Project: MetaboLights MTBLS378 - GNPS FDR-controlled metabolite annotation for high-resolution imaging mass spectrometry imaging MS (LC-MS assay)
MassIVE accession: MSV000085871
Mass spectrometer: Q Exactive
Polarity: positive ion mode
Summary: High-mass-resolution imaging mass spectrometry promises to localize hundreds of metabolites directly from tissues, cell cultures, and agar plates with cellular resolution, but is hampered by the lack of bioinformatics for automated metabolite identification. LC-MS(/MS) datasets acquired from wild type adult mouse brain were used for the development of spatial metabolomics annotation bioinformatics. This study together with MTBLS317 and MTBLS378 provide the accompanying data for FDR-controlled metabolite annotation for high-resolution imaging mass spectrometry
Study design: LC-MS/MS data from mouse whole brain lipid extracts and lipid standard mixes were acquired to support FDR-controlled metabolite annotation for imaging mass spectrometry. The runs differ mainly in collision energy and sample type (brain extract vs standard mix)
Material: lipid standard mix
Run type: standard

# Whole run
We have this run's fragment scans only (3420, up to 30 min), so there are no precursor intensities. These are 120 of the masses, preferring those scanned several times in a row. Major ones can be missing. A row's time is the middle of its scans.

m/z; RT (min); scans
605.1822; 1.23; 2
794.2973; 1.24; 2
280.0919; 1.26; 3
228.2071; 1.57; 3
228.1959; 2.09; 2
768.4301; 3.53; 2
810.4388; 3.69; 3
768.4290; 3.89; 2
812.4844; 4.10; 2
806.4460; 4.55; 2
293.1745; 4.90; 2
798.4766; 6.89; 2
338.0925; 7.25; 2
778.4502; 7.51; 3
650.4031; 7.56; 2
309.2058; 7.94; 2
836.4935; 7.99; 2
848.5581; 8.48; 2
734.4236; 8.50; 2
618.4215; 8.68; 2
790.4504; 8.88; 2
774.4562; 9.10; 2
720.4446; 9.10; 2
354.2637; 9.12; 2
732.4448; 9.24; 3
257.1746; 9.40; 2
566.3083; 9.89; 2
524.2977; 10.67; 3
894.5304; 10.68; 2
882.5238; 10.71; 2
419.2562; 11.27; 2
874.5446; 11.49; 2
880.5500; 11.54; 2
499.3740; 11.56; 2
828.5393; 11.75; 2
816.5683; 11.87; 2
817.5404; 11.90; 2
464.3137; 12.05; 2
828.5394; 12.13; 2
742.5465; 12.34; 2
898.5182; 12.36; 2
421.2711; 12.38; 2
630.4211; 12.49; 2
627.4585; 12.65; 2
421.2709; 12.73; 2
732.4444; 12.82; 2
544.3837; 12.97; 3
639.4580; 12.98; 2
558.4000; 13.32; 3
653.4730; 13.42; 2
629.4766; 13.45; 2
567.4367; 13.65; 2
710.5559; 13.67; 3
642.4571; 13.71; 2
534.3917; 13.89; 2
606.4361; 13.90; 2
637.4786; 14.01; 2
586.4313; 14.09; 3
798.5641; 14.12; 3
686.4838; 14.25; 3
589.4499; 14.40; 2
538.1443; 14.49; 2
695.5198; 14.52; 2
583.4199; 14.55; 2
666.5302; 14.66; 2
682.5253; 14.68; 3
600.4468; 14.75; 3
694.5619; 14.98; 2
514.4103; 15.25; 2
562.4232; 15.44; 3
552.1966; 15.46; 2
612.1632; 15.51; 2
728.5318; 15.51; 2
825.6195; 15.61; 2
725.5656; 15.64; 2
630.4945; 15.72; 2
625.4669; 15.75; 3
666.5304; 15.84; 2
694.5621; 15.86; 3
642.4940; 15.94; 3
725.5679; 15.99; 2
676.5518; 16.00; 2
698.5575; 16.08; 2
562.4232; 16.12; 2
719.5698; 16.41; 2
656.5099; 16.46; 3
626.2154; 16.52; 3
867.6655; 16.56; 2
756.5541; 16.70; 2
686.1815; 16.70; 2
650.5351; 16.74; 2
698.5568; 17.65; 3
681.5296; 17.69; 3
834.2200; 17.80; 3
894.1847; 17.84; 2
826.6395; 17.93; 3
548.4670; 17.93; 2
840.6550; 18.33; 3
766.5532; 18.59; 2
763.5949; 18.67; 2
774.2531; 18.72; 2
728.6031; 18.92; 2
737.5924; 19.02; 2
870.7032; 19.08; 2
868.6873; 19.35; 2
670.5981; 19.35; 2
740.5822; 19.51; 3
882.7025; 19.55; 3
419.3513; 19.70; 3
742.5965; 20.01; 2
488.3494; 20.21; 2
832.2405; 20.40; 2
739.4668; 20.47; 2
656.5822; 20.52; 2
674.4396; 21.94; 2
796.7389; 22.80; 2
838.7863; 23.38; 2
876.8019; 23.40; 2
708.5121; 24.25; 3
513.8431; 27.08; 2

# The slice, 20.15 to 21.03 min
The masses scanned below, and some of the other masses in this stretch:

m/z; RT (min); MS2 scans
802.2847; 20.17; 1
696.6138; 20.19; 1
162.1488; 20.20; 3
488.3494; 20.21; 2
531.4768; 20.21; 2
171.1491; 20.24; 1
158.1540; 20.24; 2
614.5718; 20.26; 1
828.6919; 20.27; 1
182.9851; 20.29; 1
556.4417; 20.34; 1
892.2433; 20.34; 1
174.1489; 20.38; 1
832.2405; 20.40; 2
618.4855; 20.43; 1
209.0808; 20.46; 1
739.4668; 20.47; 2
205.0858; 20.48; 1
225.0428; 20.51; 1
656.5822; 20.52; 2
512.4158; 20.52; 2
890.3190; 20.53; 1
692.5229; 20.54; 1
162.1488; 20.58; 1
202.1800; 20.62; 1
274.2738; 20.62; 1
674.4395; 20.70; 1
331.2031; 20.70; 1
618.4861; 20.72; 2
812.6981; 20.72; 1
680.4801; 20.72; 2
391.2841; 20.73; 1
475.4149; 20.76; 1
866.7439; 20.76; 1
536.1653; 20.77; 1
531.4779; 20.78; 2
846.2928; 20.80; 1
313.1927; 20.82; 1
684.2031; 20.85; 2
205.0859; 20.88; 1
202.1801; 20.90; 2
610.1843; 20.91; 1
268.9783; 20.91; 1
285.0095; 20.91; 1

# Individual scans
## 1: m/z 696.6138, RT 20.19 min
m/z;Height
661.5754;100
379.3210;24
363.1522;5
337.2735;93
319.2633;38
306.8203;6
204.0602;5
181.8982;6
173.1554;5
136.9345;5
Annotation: Best ion formula, uncertain: C42H82NO6+. This scan alone may not settle the call.
Peak assignments:
- 319.2633 = C21H35O2+
- 337.2735 = C21H37O3+
- 379.3210 = C24H43O3+
- 661.5754 = C42H77O5+ (H2O + NH3 lost)

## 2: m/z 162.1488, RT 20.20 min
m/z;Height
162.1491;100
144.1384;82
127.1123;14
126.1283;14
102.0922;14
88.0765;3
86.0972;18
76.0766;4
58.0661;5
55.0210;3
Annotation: The ion is C8H20NO2+.
Peak assignments:
- 58.0661 = C3H8N+
- 76.0766 = C3H10NO+ (C5H10O lost)
- 86.0972 = C5H12N+ (C3H8O2 lost)
- 88.0765 = C4H10NO+ (C4H10O lost)
- 102.0922 = C5H12NO+ (C3H8O lost)
- 126.1283 = C8H16N+ (2 H2O lost)
- 127.1123 = C8H15O+ (H2O + NH3 lost)
- 144.1384 = C8H18NO+ (H2O lost)
- 162.1491 = C8H20NO2+ precursor

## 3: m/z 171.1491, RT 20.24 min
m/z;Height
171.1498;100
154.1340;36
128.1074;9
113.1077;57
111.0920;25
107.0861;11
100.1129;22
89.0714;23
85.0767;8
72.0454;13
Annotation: C9H19N2O+; most likely C9H18N2O as [M+H]+. No structure assigned.
Peak assignments:
- 72.0454 = C3H6NO+ (C6H13N lost)
- 85.0767 = C4H9N2+ (C5H10O lost)
- 89.0714 = C3H9N2O+ (C6H10 lost)
- 100.1129 = C6H14N+ (C3H5NO lost)
- 107.0861 = C8H11+
- 111.0920 = C6H11N2+ (C3H8O lost)
- 113.1077 = C6H13N2+ (C3H6O lost)
- 128.1074 = C7H14NO+ (C2H5N lost)
- 171.1498 = C9H19N2O+ precursor

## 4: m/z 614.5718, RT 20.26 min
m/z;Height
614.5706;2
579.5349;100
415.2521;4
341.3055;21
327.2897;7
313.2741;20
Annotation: Lipid: DG 34:0 (C37H72O5, [M+NH4]+).
Peak assignments:
- 313.2741 = C19H37O3+
- 327.2897 = C20H39O3+
- 341.3055 = C21H41O3+
- 579.5349 = C37H71O4+ (H2O + NH3 lost)
- 614.5706 = C37H76NO5+ precursor

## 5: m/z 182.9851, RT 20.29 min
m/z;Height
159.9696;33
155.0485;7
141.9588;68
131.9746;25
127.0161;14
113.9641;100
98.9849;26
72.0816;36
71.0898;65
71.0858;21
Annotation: Unknown.

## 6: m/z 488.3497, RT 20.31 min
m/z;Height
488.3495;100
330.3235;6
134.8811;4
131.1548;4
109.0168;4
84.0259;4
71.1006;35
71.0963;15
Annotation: Best ion formula, uncertain: C26H51NO5P+. This scan alone may not settle the call.

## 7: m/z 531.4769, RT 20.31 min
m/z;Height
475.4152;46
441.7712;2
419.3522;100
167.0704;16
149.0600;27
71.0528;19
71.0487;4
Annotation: [M+H]+ of C35H62O3; probably Irganox 1076, CCCCCCCCCCCCCCCCCCOC(=O)CCc1cc(C(C)(C)C)c(O)c(C(C)(C)C)c1 or a near isomer. Likely class: Fatty Acyls.
Structure candidates for C35H62O3 [M+H]+, most likely first:
- Irganox 1076, CCCCCCCCCCCCCCCCCCOC(=O)CCc1cc(C(C)(C)C)c(O)c(C(C)(C)C)c1: 46%
- something else: 54%
Peak assignments:
- 71.0487 = C4H7O+
- 149.0600 = C9H9O2+
- 167.0704 = C9H11O3+
- 419.3522 = C27H47O3+
- 475.4152 = C31H55O3+ (C4H8 lost)

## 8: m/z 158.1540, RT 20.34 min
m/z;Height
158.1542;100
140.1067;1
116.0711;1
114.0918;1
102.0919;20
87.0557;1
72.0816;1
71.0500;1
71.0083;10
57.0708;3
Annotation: C9H20NO+; most likely C9H19NO as [M+H]+. No structure assigned. This scan alone may not settle the call.
Peak assignments:
- 57.0708 = C4H9+
- 72.0816 = C4H10N+ (C5H10O lost)
- 102.0919 = C5H12NO+ (C4H8 lost)
- 114.0918 = C6H12NO+ (C3H8 lost)
- 158.1542 = C9H20NO+ precursor

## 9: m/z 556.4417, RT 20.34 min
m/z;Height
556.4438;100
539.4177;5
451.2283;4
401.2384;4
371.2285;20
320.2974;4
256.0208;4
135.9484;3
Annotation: Best ion formula, uncertain: C28H62NO9+. This scan alone may not settle the call.
Structure candidates for C28H58O9 [M+NH4]+, most likely first:
- Octaethylene glycol monododecyl ether, CCCCCCCCCCCCOCCOCCOCCOCCOCCOCCOCCOCCO: 46%
- something else: 54%
Peak assignments:
- 371.2285 = C16H35O9+
- 539.4177 = C28H59O9+ (NH3 lost)
- 556.4438 = C28H62NO9+ precursor

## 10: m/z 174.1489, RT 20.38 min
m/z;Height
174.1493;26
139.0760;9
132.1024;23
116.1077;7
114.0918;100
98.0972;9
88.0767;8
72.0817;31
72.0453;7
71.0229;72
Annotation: Precursor loses C3H6 to 132.1024. Small ions: 132.1024 C6H14NO2+, 116.1077 C6H14NO+, 114.0918 C6H12NO+, 98.0972 C6H12N+.

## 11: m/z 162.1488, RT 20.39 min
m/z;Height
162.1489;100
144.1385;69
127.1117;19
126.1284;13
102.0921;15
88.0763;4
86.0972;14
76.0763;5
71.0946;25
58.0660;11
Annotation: The ion is C8H20NO2+.
Peak assignments:
- 58.0660 = C3H8N+
- 76.0763 = C3H10NO+ (C5H10O lost)
- 86.0972 = C5H12N+ (C3H8O2 lost)
- 88.0763 = C4H10NO+ (C4H10O lost)
- 102.0921 = C5H12NO+ (C3H8O lost)
- 126.1284 = C8H16N+ (2 H2O lost)
- 127.1117 = C8H15O+ (H2O + NH3 lost)
- 144.1385 = C8H18NO+ (H2O lost)
- 162.1489 = C8H20NO2+ precursor

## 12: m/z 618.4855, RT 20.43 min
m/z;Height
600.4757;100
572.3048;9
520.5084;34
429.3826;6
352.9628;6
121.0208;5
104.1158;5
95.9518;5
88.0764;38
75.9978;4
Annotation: Precursor loses H3PO4 to 520.5084. Small ions: 88.0764 C4H10NO+.

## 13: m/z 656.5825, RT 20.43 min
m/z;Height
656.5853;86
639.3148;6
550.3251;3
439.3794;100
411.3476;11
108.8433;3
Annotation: triacylglycerol; TG 36:0; C39H74O6; [M+NH4]+.
Peak assignments:
- 411.3476 = C25H47O4+
- 439.3794 = C27H51O4+
- 656.5853 = C39H78NO6+ precursor

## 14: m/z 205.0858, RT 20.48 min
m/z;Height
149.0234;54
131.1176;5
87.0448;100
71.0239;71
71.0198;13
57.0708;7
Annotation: Likely Monobutyl phthalate, CCCCOC(=O)c1ccccc1C(=O)O (C12H14O4, [M+H-H2O]+).
Structure candidates for C12H14O4 [M+H-H2O]+, most likely first:
- Monobutyl phthalate, CCCCOC(=O)c1ccccc1C(=O)O: 76%
- something else: 24%
Peak assignments:
- 57.0708 = C4H9+ (piece *CCCC)
- 87.0448 = C4H7O2+
- 149.0234 = C8H5O3+ (piece *C(=O)c1ccccc1C(=O)O)

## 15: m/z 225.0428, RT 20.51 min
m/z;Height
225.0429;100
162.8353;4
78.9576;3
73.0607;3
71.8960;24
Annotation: Likely inorganic or metal-containing ion.

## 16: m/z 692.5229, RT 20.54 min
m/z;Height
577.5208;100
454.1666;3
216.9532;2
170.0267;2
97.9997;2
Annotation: Candidate ion formulas, none certain: C37H75NO8P+, score 0.12.

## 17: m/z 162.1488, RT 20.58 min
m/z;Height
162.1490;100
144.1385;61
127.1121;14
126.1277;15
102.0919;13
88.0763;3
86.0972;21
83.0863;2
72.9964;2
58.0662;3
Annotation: The ion is C8H20NO2+.
Peak assignments:
- 58.0662 = C3H8N+
- 86.0972 = C5H12N+ (C3H8O2 lost)
- 88.0763 = C4H10NO+ (C4H10O lost)
- 102.0919 = C5H12NO+ (C3H8O lost)
- 126.1277 = C8H16N+ (2 H2O lost)
- 127.1121 = C8H15O+ (H2O + NH3 lost)
- 144.1385 = C8H18NO+ (H2O lost)
- 162.1490 = C8H20NO2+ precursor

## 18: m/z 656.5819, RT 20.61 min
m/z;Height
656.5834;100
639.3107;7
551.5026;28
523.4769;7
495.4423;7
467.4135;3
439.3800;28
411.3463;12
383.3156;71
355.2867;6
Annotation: Lipid: TG 36:0 (C39H74O6, [M+NH4]+).
Peak assignments:
- 383.3156 = C23H43O4+
- 411.3463 = C25H47O4+
- 439.3800 = C27H51O4+
- 495.4423 = C31H59O4+
- 523.4769 = C36H61NO+•
- 551.5026 = C35H67O4+
- 656.5834 = C39H78NO6+ precursor

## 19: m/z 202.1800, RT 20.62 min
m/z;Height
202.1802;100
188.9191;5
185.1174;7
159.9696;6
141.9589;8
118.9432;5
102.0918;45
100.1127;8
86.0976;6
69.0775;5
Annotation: The ion is C11H24NO2+.
Structure candidates, most likely first:
- Cyclohexyl isovalerate, CC(C)CC(=O)OC1CCCCC1 as [M+NH4]+: 18%
- 4-Hydroxy-1-(2-hydroxyethyl)-2,2,6,6-tetramethylpiperidine, CC1(C)CC(O)CC(C)(C)N1CCO as [M+H]+: 4%
- 2-Hexenyl 2-methylbutyrate, CCCC=CCOC(=O)C(C)CC as [M+NH4]+: 3%
- something else: 75%
Peak assignments:
- 100.1127 = C6H14N+
- 102.0918 = C5H12NO+
- 202.1802 = C11H24NO2+ precursor

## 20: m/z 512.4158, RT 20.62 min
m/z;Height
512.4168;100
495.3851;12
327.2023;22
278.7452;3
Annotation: Best ion formula, uncertain: C26H58NO8+. This scan alone may not settle the call.
Structure candidates for C26H54O8 [M+NH4]+, most likely first:
- Dodecylheptaglycol, CCCCCCCCCCCCOCCOCCOCCOCCOCCOCCOCCO: 11%
- CCCCCCCCCCC(C)OCCOCCOCCOCCOCCOCCOCCO (in silico): 3%
- something else: 86%
Peak assignments:
- 327.2023 = C14H31O8+
- 512.4168 = C26H58NO8+ precursor

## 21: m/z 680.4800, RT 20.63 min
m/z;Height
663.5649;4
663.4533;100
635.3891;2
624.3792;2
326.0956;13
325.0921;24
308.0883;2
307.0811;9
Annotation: Precursor loses NH3 to 663.4533. Candidate ion formulas, none certain: C35H70NO9S+, score 0.79.

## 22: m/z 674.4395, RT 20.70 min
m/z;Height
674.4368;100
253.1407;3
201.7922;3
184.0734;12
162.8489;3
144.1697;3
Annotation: Best ion formula, uncertain: C35H65NO9P+. This scan alone may not settle the call.

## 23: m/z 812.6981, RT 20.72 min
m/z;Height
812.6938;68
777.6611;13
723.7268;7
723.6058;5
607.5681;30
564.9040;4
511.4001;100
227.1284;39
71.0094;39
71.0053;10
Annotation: Best ion formula, uncertain: C48H94NO8+. This scan alone may not settle the call.
Peak assignments:
- 227.1284 = C12H19O4+
- 511.4001 = C30H55O6+
- 607.5681 = C39H75O4+
- 777.6611 = C48H89O7+ (H2O + NH3 lost)
- 812.6938 = C48H94NO8+ precursor

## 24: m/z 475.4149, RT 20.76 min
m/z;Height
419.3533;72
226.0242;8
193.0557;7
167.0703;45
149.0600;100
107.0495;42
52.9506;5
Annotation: [M+H]+ of C31H54O3; a weak lead is octadecyl 3-(3-tert-butyl-4-hydroxyphenyl)propanoate, CCCCCCCCCCCCCCCCCCOC(=O)CCc1ccc(O)c(C(C)(C)C)c1 or something close to it. Likely class: Fatty Acyls.
Structure candidates for C31H54O3 [M+H]+, most likely first:
- octadecyl 3-(3-tert-butyl-4-hydroxyphenyl)propanoate, CCCCCCCCCCCCCCCCCCOC(=O)CCc1ccc(O)c(C(C)(C)C)c1: 35%
- tetradecyl 3-(3,5-ditert-butyl-4-hydroxyphenyl)propanoate, CCCCCCCCCCCCCCOC(=O)CCc1cc(C(C)(C)C)c(O)c(C(C)(C)C)c1: 6%
- octadecan-2-yl 3-(3-tert-butyl-4-hydroxyphenyl)propanoate, CCCCCCCCCCCCCCCCC(C)OC(=O)CCc1ccc(O)c(C(C)(C)C)c1: 4%
- octadecyl 3-(2-tert-butyl-4-hydroxyphenyl)propanoate, CCCCCCCCCCCCCCCCCCOC(=O)CCc1ccc(O)cc1C(C)(C)C: 4%
- something else: 51%
Peak assignments:
- 107.0495 = C7H7O+
- 149.0600 = C9H9O2+
- 167.0703 = C9H11O3+
- 419.3533 = C27H47O3+ (C4H8 lost)

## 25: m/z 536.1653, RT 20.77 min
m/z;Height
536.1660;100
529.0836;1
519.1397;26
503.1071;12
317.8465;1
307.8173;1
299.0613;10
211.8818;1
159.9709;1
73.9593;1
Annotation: Likely siloxane background ion. This scan alone may not settle the call.

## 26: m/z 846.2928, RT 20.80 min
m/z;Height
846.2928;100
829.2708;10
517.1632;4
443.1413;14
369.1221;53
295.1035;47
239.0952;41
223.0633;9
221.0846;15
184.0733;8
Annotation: Likely siloxane background ion. This scan alone may not settle the call.

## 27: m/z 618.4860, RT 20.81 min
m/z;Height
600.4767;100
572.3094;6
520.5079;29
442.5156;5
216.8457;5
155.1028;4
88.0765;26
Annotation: Best ion formula, uncertain: C34H69NO6P+. This scan alone may not settle the call.
Peak assignments:
- 88.0765 = C4H10NO+
- 520.5079 = C34H66NO2+ (H3PO4 lost)
- 600.4767 = C34H67NO5P+ (H2O lost)

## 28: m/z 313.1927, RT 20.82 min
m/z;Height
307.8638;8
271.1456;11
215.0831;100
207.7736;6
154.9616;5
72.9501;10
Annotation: Best ion formula, uncertain: C19H25N2O2+.

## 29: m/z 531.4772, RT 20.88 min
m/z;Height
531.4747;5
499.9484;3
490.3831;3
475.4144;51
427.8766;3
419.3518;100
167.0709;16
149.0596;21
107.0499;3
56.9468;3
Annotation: [M+H]+ of C35H62O3; probably Irganox 1076, CCCCCCCCCCCCCCCCCCOC(=O)CCc1cc(C(C)(C)C)c(O)c(C(C)(C)C)c1 or a near isomer. Likely class: Fatty Acyls.
Structure candidates for C35H62O3 [M+H]+, most likely first:
- Irganox 1076, CCCCCCCCCCCCCCCCCCOC(=O)CCc1cc(C(C)(C)C)c(O)c(C(C)(C)C)c1: 47%
- something else: 53%
Peak assignments:
- 149.0596 = C9H9O2+
- 167.0709 = C9H11O3+
- 419.3518 = C27H47O3+
- 475.4144 = C31H55O3+ (C4H8 lost)
- 531.4747 = C35H63O3+ precursor

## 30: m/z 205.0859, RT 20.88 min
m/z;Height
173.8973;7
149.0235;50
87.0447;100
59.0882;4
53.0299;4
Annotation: [M+H-H2O]+ of C12H14O4; best candidate, uncertain: Monobutyl phthalate, CCCCOC(=O)c1ccccc1C(=O)O. This scan alone may not settle the call.
Structure candidates for C12H14O4 [M+H-H2O]+, most likely first:
- Monobutyl phthalate, CCCCOC(=O)c1ccccc1C(=O)O: 63%
- something else: 37%
Peak assignments:
- 87.0447 = C4H7O2+
- 149.0235 = C8H5O3+ (C4H8 lost)

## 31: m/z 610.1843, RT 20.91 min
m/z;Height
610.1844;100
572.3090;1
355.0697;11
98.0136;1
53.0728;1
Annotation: Likely siloxane background ion. This scan alone may not settle the call.

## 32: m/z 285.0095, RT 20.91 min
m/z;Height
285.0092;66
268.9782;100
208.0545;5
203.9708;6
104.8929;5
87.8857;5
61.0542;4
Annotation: Likely inorganic or metal-containing ion.

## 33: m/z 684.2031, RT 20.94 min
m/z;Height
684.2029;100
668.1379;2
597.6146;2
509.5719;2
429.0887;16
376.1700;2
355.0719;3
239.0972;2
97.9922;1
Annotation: Likely siloxane background ion. This scan alone may not settle the call.

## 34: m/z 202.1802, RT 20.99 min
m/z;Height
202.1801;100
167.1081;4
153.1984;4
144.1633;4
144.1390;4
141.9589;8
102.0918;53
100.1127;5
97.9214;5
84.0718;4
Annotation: The ion is C11H24NO2+. This scan alone may not settle the call.
Structure candidates, most likely first:
- Cyclohexyl isovalerate, CC(C)CC(=O)OC1CCCCC1 as [M+NH4]+: 15%
- 4-Hydroxy-1-(2-hydroxyethyl)-2,2,6,6-tetramethylpiperidine, CC1(C)CC(O)CC(C)(C)N1CCO as [M+H]+: 3%
- 2-Hexenyl 2-methylbutyrate, CCCC=CCOC(=O)C(C)CC as [M+NH4]+: 3%
- something else: 79%
Peak assignments:
- 100.1127 = C6H14N+
- 102.0918 = C5H12NO+
- 144.1390 = C8H18NO+ (C3H6O lost)
- 202.1801 = C11H24NO2+ precursor

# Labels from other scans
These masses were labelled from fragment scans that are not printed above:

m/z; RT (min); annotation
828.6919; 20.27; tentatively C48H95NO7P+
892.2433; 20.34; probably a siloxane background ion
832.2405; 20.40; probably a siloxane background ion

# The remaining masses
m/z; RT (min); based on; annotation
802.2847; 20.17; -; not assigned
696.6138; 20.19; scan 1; tentatively C42H82NO6+
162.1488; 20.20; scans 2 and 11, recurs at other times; C8H20NO2+ (perhaps background, or a peak's tail)
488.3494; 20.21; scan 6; tentatively C26H51NO5P+
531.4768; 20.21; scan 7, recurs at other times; likely Irganox 1076 or an isomer, C35H62O3 [M+H]+, usually a lab contaminant (perhaps background, or a peak's tail)
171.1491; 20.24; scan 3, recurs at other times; probably C9H18N2O [M+H]+ (perhaps background, or a peak's tail)
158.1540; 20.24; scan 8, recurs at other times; probably C9H19NO [M+H]+ (perhaps background, or a peak's tail)
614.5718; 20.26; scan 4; DG 34:0, C37H72O5 [M+NH4]+
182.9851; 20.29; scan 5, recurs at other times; not assigned (perhaps background, or a peak's tail)
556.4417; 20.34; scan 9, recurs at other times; tentatively C28H62NO9+ (perhaps background, or a peak's tail)
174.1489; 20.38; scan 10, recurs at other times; not assigned (perhaps background, or a peak's tail)
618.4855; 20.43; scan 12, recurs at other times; not assigned (perhaps background, or a peak's tail)
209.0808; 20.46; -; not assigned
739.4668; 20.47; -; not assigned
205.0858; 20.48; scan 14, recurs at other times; likely Monobutyl phthalate, C12H14O4 [M+H-H2O]+, usually a lab contaminant (perhaps background, or a peak's tail)
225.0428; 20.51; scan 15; probably an inorganic or metal-containing ion
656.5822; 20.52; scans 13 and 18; TG 36:0, C39H74O6 [M+NH4]+
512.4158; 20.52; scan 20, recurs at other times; tentatively C26H58NO8+ (perhaps background, or a peak's tail)
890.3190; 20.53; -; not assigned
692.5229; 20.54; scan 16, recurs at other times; not assigned (perhaps background, or a peak's tail)
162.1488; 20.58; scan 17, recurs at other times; C8H20NO2+ (perhaps background, or a peak's tail)
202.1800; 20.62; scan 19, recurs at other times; C11H24NO2+ (perhaps background, or a peak's tail)
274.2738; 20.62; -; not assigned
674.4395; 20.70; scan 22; tentatively C35H65NO9P+
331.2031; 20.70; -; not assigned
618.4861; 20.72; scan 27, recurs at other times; tentatively C34H69NO6P+ (perhaps background, or a peak's tail)
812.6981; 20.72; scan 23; tentatively C48H94NO8+
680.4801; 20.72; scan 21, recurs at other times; not assigned (perhaps background, or a peak's tail)
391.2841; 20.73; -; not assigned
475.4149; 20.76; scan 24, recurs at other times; tentatively octadecyl 3-(3-tert-butyl-4-hydroxyphenyl)propanoate or an isomer, C31H54O3 [M+H]+, usually a lab contaminant (perhaps background, or a peak's tail)
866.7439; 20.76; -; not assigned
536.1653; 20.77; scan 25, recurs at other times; probably a siloxane background ion (perhaps background, or a peak's tail)
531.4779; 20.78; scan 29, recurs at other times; likely Irganox 1076 or an isomer, C35H62O3 [M+H]+, usually a lab contaminant (perhaps background, or a peak's tail)
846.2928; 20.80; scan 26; probably a siloxane background ion
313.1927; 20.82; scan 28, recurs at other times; tentatively C19H25N2O2+ (perhaps background, or a peak's tail)
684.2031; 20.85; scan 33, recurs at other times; probably a siloxane background ion (perhaps background, or a peak's tail)
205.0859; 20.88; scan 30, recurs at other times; tentatively Monobutyl phthalate, C12H14O4 [M+H-H2O]+, usually a lab contaminant (perhaps background, or a peak's tail)
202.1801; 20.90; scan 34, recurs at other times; probably C11H24NO2+ (perhaps background, or a peak's tail)
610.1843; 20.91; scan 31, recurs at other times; probably a siloxane background ion (perhaps background, or a peak's tail)
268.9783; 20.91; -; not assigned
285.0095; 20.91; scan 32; probably an inorganic or metal-containing ion